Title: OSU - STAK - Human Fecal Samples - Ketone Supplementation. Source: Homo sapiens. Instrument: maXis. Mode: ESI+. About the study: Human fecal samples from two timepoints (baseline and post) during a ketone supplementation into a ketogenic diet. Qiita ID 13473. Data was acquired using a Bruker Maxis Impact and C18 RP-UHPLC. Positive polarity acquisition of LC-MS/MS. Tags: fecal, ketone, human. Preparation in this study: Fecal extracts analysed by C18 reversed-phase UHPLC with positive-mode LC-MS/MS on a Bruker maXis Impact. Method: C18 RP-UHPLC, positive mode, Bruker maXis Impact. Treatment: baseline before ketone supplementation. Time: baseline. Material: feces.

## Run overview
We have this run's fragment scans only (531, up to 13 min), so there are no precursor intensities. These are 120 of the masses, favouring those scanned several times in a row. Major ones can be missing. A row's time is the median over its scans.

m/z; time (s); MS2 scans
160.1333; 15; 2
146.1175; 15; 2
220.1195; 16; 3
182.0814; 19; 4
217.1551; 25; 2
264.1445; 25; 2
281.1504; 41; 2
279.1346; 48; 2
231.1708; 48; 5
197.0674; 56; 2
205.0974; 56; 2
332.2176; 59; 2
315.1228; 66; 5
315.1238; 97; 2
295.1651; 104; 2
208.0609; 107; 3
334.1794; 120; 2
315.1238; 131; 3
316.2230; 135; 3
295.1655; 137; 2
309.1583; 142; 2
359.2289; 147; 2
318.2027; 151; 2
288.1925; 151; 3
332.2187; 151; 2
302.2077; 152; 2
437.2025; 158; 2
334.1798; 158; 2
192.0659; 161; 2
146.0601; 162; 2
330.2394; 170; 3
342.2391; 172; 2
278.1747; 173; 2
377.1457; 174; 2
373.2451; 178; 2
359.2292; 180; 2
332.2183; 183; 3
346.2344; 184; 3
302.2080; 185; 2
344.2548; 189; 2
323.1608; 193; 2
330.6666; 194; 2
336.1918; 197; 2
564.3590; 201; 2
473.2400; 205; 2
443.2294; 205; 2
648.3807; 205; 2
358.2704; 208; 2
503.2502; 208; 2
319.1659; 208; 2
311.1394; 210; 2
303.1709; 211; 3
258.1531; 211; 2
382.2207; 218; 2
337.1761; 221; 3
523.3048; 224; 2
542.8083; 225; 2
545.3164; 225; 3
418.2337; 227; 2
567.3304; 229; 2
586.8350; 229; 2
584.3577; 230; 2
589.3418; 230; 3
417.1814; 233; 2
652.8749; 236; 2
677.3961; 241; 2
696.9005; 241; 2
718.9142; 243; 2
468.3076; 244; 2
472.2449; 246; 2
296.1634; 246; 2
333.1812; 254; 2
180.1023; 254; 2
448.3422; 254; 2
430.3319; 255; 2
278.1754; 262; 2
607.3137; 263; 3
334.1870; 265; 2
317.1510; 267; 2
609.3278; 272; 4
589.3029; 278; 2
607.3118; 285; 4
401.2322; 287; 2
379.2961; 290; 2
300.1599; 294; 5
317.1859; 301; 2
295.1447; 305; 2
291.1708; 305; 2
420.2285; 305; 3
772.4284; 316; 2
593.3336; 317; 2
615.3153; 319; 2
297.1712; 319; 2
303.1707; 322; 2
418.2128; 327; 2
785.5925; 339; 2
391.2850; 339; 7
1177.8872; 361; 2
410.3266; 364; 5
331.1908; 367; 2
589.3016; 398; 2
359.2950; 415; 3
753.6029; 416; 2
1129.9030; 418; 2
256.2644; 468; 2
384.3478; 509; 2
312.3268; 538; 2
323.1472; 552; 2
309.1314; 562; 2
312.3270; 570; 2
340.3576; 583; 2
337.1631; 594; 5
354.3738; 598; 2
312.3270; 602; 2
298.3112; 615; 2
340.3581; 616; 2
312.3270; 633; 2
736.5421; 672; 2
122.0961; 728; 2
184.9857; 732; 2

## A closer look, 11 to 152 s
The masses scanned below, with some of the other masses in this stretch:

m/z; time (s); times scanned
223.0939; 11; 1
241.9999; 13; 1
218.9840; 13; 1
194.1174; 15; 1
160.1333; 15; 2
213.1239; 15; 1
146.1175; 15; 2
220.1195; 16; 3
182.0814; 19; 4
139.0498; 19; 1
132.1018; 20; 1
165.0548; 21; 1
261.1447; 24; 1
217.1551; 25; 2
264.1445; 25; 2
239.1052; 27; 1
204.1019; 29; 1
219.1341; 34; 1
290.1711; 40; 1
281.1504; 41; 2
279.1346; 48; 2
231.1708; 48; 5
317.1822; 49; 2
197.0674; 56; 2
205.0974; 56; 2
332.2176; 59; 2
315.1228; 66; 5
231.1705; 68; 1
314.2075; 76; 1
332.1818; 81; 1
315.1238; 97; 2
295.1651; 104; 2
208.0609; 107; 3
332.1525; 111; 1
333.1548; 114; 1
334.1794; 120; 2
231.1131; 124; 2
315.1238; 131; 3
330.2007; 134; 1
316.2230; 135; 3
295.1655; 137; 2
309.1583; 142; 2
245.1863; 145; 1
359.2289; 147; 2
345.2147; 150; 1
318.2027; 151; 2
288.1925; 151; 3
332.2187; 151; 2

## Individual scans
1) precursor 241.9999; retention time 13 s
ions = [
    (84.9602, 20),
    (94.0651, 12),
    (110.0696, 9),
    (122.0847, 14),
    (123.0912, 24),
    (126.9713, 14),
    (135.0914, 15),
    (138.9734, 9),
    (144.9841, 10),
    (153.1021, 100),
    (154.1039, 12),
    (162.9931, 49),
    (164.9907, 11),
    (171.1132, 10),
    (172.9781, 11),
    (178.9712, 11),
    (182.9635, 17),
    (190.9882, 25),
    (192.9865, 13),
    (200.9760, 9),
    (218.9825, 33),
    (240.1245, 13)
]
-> Likely inorganic or metal-containing ion. A better scan would help confirm this. (p = 0.78)

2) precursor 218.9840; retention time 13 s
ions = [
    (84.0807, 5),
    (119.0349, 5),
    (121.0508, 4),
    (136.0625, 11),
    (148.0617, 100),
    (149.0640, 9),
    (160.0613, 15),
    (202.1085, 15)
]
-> Likely inorganic or metal-containing ion. A better scan would help confirm this. (p = 0.78)

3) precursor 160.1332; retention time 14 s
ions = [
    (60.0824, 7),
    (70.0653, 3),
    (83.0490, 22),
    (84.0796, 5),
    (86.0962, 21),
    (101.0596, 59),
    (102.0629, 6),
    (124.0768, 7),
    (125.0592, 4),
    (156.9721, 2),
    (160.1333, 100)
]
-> Composition C8H18NO2+; not identified further. A better scan would help confirm this. (p = 0.98).
Annotated peaks:
- m/z 70.0653 C4H8N+ loss of C4H10O2
- m/z 83.0490 C5H7O+
- m/z 86.0962 C5H12N+ loss of C3H6O2
- m/z 101.0596 C5H9O2+ loss of C3H9N
- m/z 160.1333 precursor

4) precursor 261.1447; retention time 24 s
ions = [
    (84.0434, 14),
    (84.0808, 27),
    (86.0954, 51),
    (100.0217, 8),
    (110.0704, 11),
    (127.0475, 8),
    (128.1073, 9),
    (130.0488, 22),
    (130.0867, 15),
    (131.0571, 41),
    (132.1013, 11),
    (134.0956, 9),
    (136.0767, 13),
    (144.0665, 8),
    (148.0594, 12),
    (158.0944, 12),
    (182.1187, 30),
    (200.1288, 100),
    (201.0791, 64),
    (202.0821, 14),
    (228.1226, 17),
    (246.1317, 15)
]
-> Best ion formula, uncertain: C11H21N2O5+. (p = 0.54). Likely class: Carboxylic acids and derivatives.
Annotated peaks:
- m/z 84.0434 C4H6NO+ loss of C7H15NO4
- m/z 84.0808 C5H10N+ loss of C6H11NO5
- m/z 86.0954 C5H12N+ loss of C6H9NO5
- m/z 128.1073 C7H14NO+ loss of C4H7NO4
- m/z 130.0488 C5H8NO3+ loss of C6H13NO2
- m/z 130.0867 C6H12NO2+ loss of C5H9NO3
- m/z 132.1013 C6H14NO2+ loss of C5H7NO3
- m/z 134.0956 C9H12N+
- m/z 148.0594 C5H10NO4+ loss of C6H11NO
- m/z 200.1288 C10H18NO3+ loss of CH3NO2
Structure candidates for C11H20N2O5 [M+H]+, most likely first:
- gamma-Glu-Ile, CCC(C)C(NC(=O)CCC(N)C(=O)O)C(=O)O, p=10%
- 2-[[(4S)-4-amino-4-carboxybutanoyl]amino]hexanoic acid, CCCCC(NC(=O)CCC(N)C(=O)O)C(=O)O, p=5%
- Glu-Leu, CC(C)CC(NC(=O)C(N)CCC(=O)O)C(=O)O, p=5%
- something else, p=80%

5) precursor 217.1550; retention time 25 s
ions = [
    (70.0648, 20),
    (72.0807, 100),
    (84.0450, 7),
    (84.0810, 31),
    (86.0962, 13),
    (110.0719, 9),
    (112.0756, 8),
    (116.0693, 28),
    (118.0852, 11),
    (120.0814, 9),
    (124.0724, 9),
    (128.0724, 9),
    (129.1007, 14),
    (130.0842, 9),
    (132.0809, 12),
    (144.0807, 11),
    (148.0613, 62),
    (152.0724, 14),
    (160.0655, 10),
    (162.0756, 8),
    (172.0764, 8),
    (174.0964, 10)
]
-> Likely formula C10H20N2O3 ([M+H]+, ion C10H21N2O3+). (p = 0.72). Likely class: Carboxylic acids and derivatives.
Annotated peaks:
- m/z 70.0648 C4H8N+ loss of C6H13NO3
- m/z 72.0807 C4H10N+ loss of C6H11NO3
- m/z 84.0450 C4H6NO+ loss of C6H15NO2
- m/z 84.0810 C5H10N+ loss of C5H11NO3
- m/z 86.0962 C5H12N+ loss of C5H9NO3
- m/z 112.0756 C6H10NO+ loss of C4H11NO2
- m/z 118.0852 C5H12NO2+ loss of C5H9NO
- m/z 132.0809 C9H10N+

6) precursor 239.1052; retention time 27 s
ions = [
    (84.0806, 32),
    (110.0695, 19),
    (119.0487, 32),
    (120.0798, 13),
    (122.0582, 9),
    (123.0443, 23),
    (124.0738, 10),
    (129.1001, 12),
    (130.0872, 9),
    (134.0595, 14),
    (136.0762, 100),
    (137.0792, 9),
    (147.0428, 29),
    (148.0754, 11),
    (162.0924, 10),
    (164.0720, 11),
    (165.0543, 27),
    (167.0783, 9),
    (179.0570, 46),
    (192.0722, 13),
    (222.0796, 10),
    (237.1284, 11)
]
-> [M+H]+ of C11H14N2O4; a weak lead is Gly-Tyr, NCC(=O)NC(Cc1ccc(O)cc1)C(=O)O or something close to it. (p = 0.61).
Annotated peaks:
- m/z 84.0806 C5H10N+ loss of C6H5NO4
- m/z 119.0487 C8H7O+ loss of C3H8N2O3
- m/z 123.0443 C7H7O2+ loss of C4H8N2O2
- m/z 134.0595 C8H8NO+ loss of C3H7NO3
- m/z 136.0762 C8H10NO+ loss of C3H5NO3
- m/z 148.0754 C9H10NO+ loss of C2H5NO3
- m/z 165.0543 C9H9O3+ loss of C2H6N2O
- m/z 179.0570 C9H9NO3+•

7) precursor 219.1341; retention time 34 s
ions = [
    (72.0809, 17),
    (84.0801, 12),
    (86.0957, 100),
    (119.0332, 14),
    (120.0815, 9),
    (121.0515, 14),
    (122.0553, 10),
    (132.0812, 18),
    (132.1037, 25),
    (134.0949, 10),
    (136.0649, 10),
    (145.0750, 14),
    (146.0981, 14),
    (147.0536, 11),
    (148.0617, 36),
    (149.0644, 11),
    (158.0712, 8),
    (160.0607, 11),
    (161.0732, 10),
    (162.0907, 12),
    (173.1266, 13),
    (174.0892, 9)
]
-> Likely formula C9H18N2O4 ([M+H]+, ion C9H19N2O4+). (p = 0.77). Likely class: Carboxylic acids and derivatives.
Annotated peaks:
- m/z 72.0809 C4H10N+ loss of C5H9NO4
- m/z 84.0801 C5H10N+ loss of C4H9NO4
- m/z 86.0957 C5H12N+ loss of C4H7NO4
- m/z 119.0332 C4H7O4+ loss of C5H12N2
- m/z 121.0515 C7H7NO+•
- m/z 160.0607 C6H10NO4+ loss of C3H9N

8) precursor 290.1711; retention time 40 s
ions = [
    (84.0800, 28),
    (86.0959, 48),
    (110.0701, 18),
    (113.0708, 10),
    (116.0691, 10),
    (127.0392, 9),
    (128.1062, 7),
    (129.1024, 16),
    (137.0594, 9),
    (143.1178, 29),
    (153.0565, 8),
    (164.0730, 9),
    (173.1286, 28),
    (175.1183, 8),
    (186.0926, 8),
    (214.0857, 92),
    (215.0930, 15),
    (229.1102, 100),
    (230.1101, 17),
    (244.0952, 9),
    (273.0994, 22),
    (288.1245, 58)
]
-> Small ions: 143.1178 C7H15N2O+, 129.1024 C6H13N2O+, 127.0392 C6H7O3+, 113.0708 C5H9N2O+, 86.0959 C5H12N+, 84.0800 C5H10N+.

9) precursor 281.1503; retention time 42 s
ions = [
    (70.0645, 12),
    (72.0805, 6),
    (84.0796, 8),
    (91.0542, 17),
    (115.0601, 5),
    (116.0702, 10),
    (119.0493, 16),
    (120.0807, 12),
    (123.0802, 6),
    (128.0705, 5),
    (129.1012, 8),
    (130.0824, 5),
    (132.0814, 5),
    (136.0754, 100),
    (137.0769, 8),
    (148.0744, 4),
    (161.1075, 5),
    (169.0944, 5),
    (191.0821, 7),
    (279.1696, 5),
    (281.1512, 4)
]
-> [M+H]+ of C14H20N2O4; a weak lead is Tyrosyl-Valine, CC(C)C(NC(=O)C(N)Cc1ccc(O)cc1)C(=O)O or something close to it. (p = 0.51). Likely class: Carboxylic acids and derivatives.
Annotated peaks:
- m/z 70.0645 C4H8N+
- m/z 72.0805 C4H10N+
- m/z 91.0542 C7H7+ loss of C7H14N2O4
- m/z 116.0702 C5H10NO2+ loss of C9H11NO2
- m/z 119.0493 C8H7O+ loss of C6H14N2O3
- m/z 123.0802 C8H11O+ loss of C6H10N2O3
- m/z 128.0705 C6H10NO2+ loss of C8H11NO2
- m/z 129.1012 C6H13N2O+ loss of C8H8O3
- m/z 132.0814 C9H10N+ loss of C5H11NO4
- m/z 136.0754 C8H10NO+ loss of C6H11NO3
- m/z 161.1075 C10H13N2+ loss of C4H8O4
- m/z 191.0821 C10H11N2O2+ loss of C4H10O2
- m/z 281.1512 precursor

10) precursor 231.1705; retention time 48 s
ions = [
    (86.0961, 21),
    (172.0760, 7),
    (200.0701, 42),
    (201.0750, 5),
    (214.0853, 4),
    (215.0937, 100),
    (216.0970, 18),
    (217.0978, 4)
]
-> Composition C11H23N2O3+; not identified further. A better scan would help confirm this. Much of the strong signal is not assigned to this ion.

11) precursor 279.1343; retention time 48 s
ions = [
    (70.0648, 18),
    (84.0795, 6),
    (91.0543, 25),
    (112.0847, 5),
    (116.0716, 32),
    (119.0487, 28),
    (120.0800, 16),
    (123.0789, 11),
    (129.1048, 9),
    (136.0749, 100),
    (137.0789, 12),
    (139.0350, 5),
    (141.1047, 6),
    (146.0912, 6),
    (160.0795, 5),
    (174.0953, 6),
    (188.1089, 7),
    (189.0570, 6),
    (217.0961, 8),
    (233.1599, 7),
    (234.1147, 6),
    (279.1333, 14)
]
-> [M+H]+ of C14H18N2O4; probably tyrosyl-proline, NC(Cc1ccc(O)cc1)C(=O)N1CCCC1C(=O)O or a near isomer. (p = 0.89). Likely class: Carboxylic acids and derivatives. A better scan would help confirm this.
Annotated peaks:
- m/z 70.0648 C4H8N+
- m/z 91.0543 C7H7+ loss of C7H12N2O4
- m/z 119.0487 C8H7O+ loss of C6H12N2O3
- m/z 136.0749 C8H10NO+ loss of C6H9NO3
- m/z 217.0961 C12H13N2O2+ loss of C2H6O2
- m/z 279.1333 precursor

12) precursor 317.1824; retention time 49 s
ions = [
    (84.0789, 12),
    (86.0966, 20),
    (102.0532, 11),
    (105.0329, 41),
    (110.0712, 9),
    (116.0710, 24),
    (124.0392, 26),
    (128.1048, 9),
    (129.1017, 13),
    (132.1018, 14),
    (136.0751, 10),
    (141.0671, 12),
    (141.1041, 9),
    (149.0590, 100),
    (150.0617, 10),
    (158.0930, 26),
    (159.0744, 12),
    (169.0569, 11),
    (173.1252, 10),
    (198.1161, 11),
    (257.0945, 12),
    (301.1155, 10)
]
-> Best ion formula, uncertain: C13H25N4O5+. This spectrum alone may not be enough to confirm it. (p = 0.52).
Annotated peaks:
- m/z 86.0966 C5H12N+
- m/z 105.0329 C7H5O+
- m/z 110.0712 C5H8N3+
- m/z 116.0710 C5H10NO2+
- m/z 124.0392 C6H6NO2+ loss of C7H19N3O3
- m/z 129.1017 C6H13N2O+ loss of C7H12N2O4
- m/z 132.1018 C6H14NO2+ loss of C7H11N3O3
- m/z 136.0751 C8H10NO+ loss of C5H15N3O4
- m/z 149.0590 C9H9O2+
- m/z 158.0930 C6H12N3O2+ loss of C7H13NO3
Structure candidates for C13H24N4O5 [M+H]+, most likely first:
- Gln-Ala-Val, CC(NC(=O)C(N)CCC(N)=O)C(=O)NC(C(=O)O)C(C)C, p=25%
- something else, p=75%

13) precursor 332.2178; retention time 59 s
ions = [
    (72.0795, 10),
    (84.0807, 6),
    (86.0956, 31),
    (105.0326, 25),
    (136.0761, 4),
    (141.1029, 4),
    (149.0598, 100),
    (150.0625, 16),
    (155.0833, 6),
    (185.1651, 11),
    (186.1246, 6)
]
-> Best ion formula, uncertain: C15H30N3O5+. (p = 0.54).
Annotated peaks:
- m/z 84.0807 C5H10N+
- m/z 86.0956 C5H12N+
- m/z 105.0326 C7H5O+
- m/z 136.0761 C8H10NO+
- m/z 141.1029 C7H13N2O+ loss of C8H17NO4
- m/z 149.0598 C9H9O2+
- m/z 185.1651 C10H21N2O+ loss of C5H9NO4

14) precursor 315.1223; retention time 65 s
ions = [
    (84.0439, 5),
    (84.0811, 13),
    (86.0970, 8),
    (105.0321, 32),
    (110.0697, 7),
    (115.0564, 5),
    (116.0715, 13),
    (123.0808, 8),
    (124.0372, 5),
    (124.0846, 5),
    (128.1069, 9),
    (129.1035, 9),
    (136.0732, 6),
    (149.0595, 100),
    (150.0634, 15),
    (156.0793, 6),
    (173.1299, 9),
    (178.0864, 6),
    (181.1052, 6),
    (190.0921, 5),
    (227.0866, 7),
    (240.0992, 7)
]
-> Small ions: 128.1069 C7H14NO+, 123.0808 C8H11O+, 86.0970 C5H12N+, 84.0811 C5H10N+, 84.0439 C4H6NO+.

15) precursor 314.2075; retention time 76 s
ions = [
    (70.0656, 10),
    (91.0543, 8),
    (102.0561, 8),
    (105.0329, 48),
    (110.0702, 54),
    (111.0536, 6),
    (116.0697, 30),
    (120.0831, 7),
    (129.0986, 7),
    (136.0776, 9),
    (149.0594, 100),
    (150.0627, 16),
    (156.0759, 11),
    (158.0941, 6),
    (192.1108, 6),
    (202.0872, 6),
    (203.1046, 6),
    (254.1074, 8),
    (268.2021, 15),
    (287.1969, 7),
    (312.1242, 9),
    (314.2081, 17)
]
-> Best ion formula, uncertain: C15H28N3O4+. (p = 0.50).
Annotated peaks:
- m/z 70.0656 C4H8N+
- m/z 91.0543 C7H7+
- m/z 105.0329 C7H5O+
- m/z 110.0702 C5H8N3+
- m/z 116.0697 C5H10NO2+ loss of C10H18N2O2
- m/z 149.0594 C9H9O2+
- m/z 156.0759 C6H10N3O2+ loss of C9H18O2
- m/z 268.2021 C14H26N3O2+ loss of CH2O2
- m/z 287.1969 C14H27N2O4+ loss of HCN
- m/z 314.2081 precursor

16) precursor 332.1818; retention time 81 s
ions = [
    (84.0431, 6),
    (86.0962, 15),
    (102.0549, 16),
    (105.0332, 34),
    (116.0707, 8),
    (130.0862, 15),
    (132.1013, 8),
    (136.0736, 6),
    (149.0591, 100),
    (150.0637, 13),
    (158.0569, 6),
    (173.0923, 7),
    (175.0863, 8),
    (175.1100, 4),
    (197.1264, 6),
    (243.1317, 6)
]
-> Likely formula C14H25N3O6 ([M+H]+, ion C14H26N3O6+). (p = 0.87).
Annotated peaks:
- m/z 86.0962 C5H12N+
- m/z 102.0549 C4H8NO2+
- m/z 105.0332 C7H5O+
- m/z 116.0707 C5H10NO2+
- m/z 130.0862 C6H12NO2+
- m/z 132.1013 C6H14NO2+
- m/z 149.0591 C9H9O2+
- m/z 173.0923 C7H13N2O3+ loss of C7H13NO3
- m/z 175.0863 C10H11N2O+

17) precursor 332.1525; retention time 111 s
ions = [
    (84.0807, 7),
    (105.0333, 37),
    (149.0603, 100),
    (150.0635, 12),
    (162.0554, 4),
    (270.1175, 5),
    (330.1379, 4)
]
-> Small ions: 84.0807 C5H10N+. Tentative formulas, best first: C15H26NO5S+ 0.24; C17H23N3O2P+ 0.12.

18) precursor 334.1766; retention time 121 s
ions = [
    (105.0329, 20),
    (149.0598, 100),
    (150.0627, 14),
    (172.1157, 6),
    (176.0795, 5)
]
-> Best ion formula, uncertain: C17H24N3O4+. This ion alone may not settle the call. (p = 0.72).
Annotated peaks:
- m/z 105.0329 C7H5O+
- m/z 149.0598 C9H9O2+ loss of C8H15N3O2

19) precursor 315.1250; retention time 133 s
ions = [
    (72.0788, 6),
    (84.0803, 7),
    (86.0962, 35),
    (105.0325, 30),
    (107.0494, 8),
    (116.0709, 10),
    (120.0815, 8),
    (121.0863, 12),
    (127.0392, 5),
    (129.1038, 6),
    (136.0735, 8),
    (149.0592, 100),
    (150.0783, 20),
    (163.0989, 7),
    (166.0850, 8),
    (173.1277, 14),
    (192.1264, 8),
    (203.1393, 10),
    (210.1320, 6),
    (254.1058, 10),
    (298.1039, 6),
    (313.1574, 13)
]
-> Small ions: 127.0392 C6H7O3+, 121.0863 C5H13O3+, 107.0494 C7H7O+, 86.0962 C5H12N+, 84.0803 C5H10N+.

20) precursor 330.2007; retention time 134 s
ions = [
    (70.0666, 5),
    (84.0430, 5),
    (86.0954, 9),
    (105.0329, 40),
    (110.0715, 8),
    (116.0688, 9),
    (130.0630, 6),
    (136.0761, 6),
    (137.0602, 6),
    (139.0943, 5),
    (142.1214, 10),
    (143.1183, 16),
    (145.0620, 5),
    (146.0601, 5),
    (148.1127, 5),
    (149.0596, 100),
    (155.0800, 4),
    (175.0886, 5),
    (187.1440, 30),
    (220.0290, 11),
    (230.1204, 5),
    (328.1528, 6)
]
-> Small ions: 143.1183 C7H15N2O+.

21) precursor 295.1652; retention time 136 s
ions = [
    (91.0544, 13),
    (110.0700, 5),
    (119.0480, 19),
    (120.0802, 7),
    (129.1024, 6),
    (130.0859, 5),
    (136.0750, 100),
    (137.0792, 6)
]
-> Composition C15H23N2O4+; not identified further. A better scan would help confirm this. (p = 0.97).
Annotated peaks:
- m/z 91.0544 C7H7+
- m/z 129.1024 C6H13N2O+ loss of C9H10O3
- m/z 130.0859 C6H12NO2+ loss of C9H11NO2
- m/z 136.0750 C8H10NO+ loss of C7H13NO3

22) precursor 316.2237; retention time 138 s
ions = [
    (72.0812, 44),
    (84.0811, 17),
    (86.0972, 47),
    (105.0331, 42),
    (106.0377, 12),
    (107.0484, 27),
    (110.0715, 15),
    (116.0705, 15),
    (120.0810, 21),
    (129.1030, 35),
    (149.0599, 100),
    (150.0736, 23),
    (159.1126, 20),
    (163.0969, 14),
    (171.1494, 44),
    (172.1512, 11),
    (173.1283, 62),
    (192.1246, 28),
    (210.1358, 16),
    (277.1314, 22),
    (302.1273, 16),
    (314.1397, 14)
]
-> Small ions: 171.1494 C9H19N2O+, 129.1030 C6H13N2O+, 116.0705 C5H10NO2+, 86.0972 C5H12N+, 84.0811 C5H10N+, 72.0812 C4H10N+. Tentative formulas, best first: C15H30N3O4+ 0.29.

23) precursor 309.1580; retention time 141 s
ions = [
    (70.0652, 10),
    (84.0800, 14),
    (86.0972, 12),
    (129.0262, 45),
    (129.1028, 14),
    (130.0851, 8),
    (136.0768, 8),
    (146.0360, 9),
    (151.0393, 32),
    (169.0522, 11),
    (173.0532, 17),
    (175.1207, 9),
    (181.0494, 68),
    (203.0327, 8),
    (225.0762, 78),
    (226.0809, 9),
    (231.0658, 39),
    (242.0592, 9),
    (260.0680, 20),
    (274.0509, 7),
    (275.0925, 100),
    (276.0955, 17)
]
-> Small ions: 129.1028 C6H13N2O+, 84.0800 C5H10N+, 70.0652 C4H8N+.

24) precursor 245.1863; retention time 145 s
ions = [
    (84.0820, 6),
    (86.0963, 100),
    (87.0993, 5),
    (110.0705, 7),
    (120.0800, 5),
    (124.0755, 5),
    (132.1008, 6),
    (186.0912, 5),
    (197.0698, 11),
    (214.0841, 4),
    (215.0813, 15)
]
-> [M+H]+ of C12H24N2O3; a weak lead is Leucylleucine, CC(C)CC(N)C(=O)NC(CC(C)C)C(=O)O or something close to it. (p = 0.69). Likely class: Carboxylic acids and derivatives.
Annotated peaks:
- m/z 86.0963 C5H12N+ loss of C7H13NO3
- m/z 124.0755 C7H10NO+
- m/z 132.1008 C6H14NO2+ loss of C6H11NO

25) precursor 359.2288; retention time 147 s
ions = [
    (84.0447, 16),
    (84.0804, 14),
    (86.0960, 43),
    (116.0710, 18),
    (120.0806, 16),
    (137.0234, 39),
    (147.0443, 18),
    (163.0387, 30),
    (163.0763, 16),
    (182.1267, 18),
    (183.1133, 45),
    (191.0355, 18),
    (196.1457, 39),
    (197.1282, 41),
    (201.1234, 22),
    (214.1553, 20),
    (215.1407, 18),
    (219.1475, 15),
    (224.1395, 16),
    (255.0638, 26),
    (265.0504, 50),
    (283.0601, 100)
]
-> Best ion formula, uncertain: C16H31N4O5+. This ion alone may not settle the call. (p = 0.81).
Annotated peaks:
- m/z 84.0447 C4H6NO+
- m/z 84.0804 C5H10N+
- m/z 86.0960 C5H12N+
- m/z 116.0710 C5H10NO2+
- m/z 137.0234 C7H5O3+
- m/z 147.0443 C9H7O2+
- m/z 163.0387 C9H7O3+
- m/z 183.1133 C9H15N2O2+ loss of C7H16N2O3
- m/z 197.1282 C10H17N2O2+ loss of C6H14N2O3
- m/z 201.1234 C9H17N2O3+ loss of C7H14N2O2
- m/z 214.1553 C10H20N3O2+ loss of C6H11NO3
- m/z 215.1407 C13H17N3+•
- m/z 224.1395 C11H18N3O2+ loss of C5H13NO3

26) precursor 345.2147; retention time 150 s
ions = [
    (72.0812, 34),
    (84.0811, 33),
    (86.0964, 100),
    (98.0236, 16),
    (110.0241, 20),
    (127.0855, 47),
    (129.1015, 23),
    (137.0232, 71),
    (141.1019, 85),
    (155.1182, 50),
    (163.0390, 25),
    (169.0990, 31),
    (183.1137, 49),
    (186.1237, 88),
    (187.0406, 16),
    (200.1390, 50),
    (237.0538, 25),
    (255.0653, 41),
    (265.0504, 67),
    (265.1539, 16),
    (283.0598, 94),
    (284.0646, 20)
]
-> Likely formula C15H28N4O5 ([M+H]+, ion C15H29N4O5+). A better scan would help confirm this. (p = 0.92).
Annotated peaks:
- m/z 72.0812 C4H10N+
- m/z 84.0811 C5H10N+
- m/z 86.0964 C5H12N+
- m/z 98.0236 C4H4NO2+
- m/z 110.0241 C5H4NO2+
- m/z 127.0855 C6H11N2O+
- m/z 129.1015 C6H13N2O+
- m/z 137.0232 C7H5O3+
- m/z 141.1019 C7H13N2O+
- m/z 155.1182 C8H15N2O+ loss of C7H14N2O4
- m/z 163.0390 C9H7O3+
- m/z 186.1237 C8H16N3O2+ loss of C7H13NO3
- m/z 200.1390 C9H18N3O2+ loss of C6H11NO3
- m/z 265.1539 C14H21N2O3+
Structure candidates for C15H28N4O5 [M+H]+, most likely first:
- Asn-Val-Leu, CC(C)CC(NC(=O)C(NC(=O)C(N)CC(N)=O)C(C)C)C(=O)O, p=17%
- Asn-Val-Ile, CCC(C)C(NC(=O)C(NC(=O)C(N)CC(N)=O)C(C)C)C(=O)O, p=5%
- something else, p=78%

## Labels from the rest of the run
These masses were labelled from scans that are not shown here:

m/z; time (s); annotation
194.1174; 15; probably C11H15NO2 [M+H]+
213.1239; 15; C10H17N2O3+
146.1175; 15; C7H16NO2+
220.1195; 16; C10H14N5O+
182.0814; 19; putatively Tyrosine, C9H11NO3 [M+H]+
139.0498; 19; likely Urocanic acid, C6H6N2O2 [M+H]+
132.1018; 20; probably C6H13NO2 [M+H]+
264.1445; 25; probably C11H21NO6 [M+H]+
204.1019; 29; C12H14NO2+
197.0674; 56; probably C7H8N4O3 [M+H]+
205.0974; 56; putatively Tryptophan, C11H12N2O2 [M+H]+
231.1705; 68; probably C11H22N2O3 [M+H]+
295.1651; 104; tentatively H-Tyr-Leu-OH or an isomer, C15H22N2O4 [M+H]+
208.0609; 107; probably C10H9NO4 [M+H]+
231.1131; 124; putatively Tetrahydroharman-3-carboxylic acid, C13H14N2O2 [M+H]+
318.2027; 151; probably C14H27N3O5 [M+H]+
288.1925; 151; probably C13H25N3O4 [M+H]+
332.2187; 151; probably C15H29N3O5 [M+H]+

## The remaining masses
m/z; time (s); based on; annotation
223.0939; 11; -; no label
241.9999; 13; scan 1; probably an inorganic or metal-containing ion
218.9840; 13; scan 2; probably an inorganic or metal-containing ion
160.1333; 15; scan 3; probably C8H18NO2+
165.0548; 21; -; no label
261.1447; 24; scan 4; tentatively C11H21N2O5+
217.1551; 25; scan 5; probably C10H20N2O3 [M+H]+
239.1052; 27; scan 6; tentatively Gly-Tyr or an isomer, C11H14N2O4 [M+H]+
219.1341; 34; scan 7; probably C9H18N2O4 [M+H]+
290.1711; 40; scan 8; no label
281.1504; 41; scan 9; tentatively Tyrosyl-Valine or an isomer, C14H20N2O4 [M+H]+
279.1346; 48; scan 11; likely tyrosyl-proline or an isomer, C14H18N2O4 [M+H]+
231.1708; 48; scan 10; probably C11H23N2O3+ (the spectrum may be mixed)
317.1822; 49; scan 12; tentatively C13H25N4O5+
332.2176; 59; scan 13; tentatively C15H30N3O5+
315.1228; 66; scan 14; no label
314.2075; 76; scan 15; tentatively C15H28N3O4+
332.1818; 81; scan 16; probably C14H25N3O6 [M+H]+
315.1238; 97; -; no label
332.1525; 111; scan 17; no label
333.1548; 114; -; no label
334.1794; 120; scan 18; tentatively C17H24N3O4+
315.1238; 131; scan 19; no label
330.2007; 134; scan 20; no label
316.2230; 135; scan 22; no label
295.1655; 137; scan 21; probably C15H23N2O4+
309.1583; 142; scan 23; no label
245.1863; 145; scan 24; tentatively Leucylleucine or an isomer, C12H24N2O3 [M+H]+
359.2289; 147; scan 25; tentatively C16H31N4O5+
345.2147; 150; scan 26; probably C15H28N4O5 [M+H]+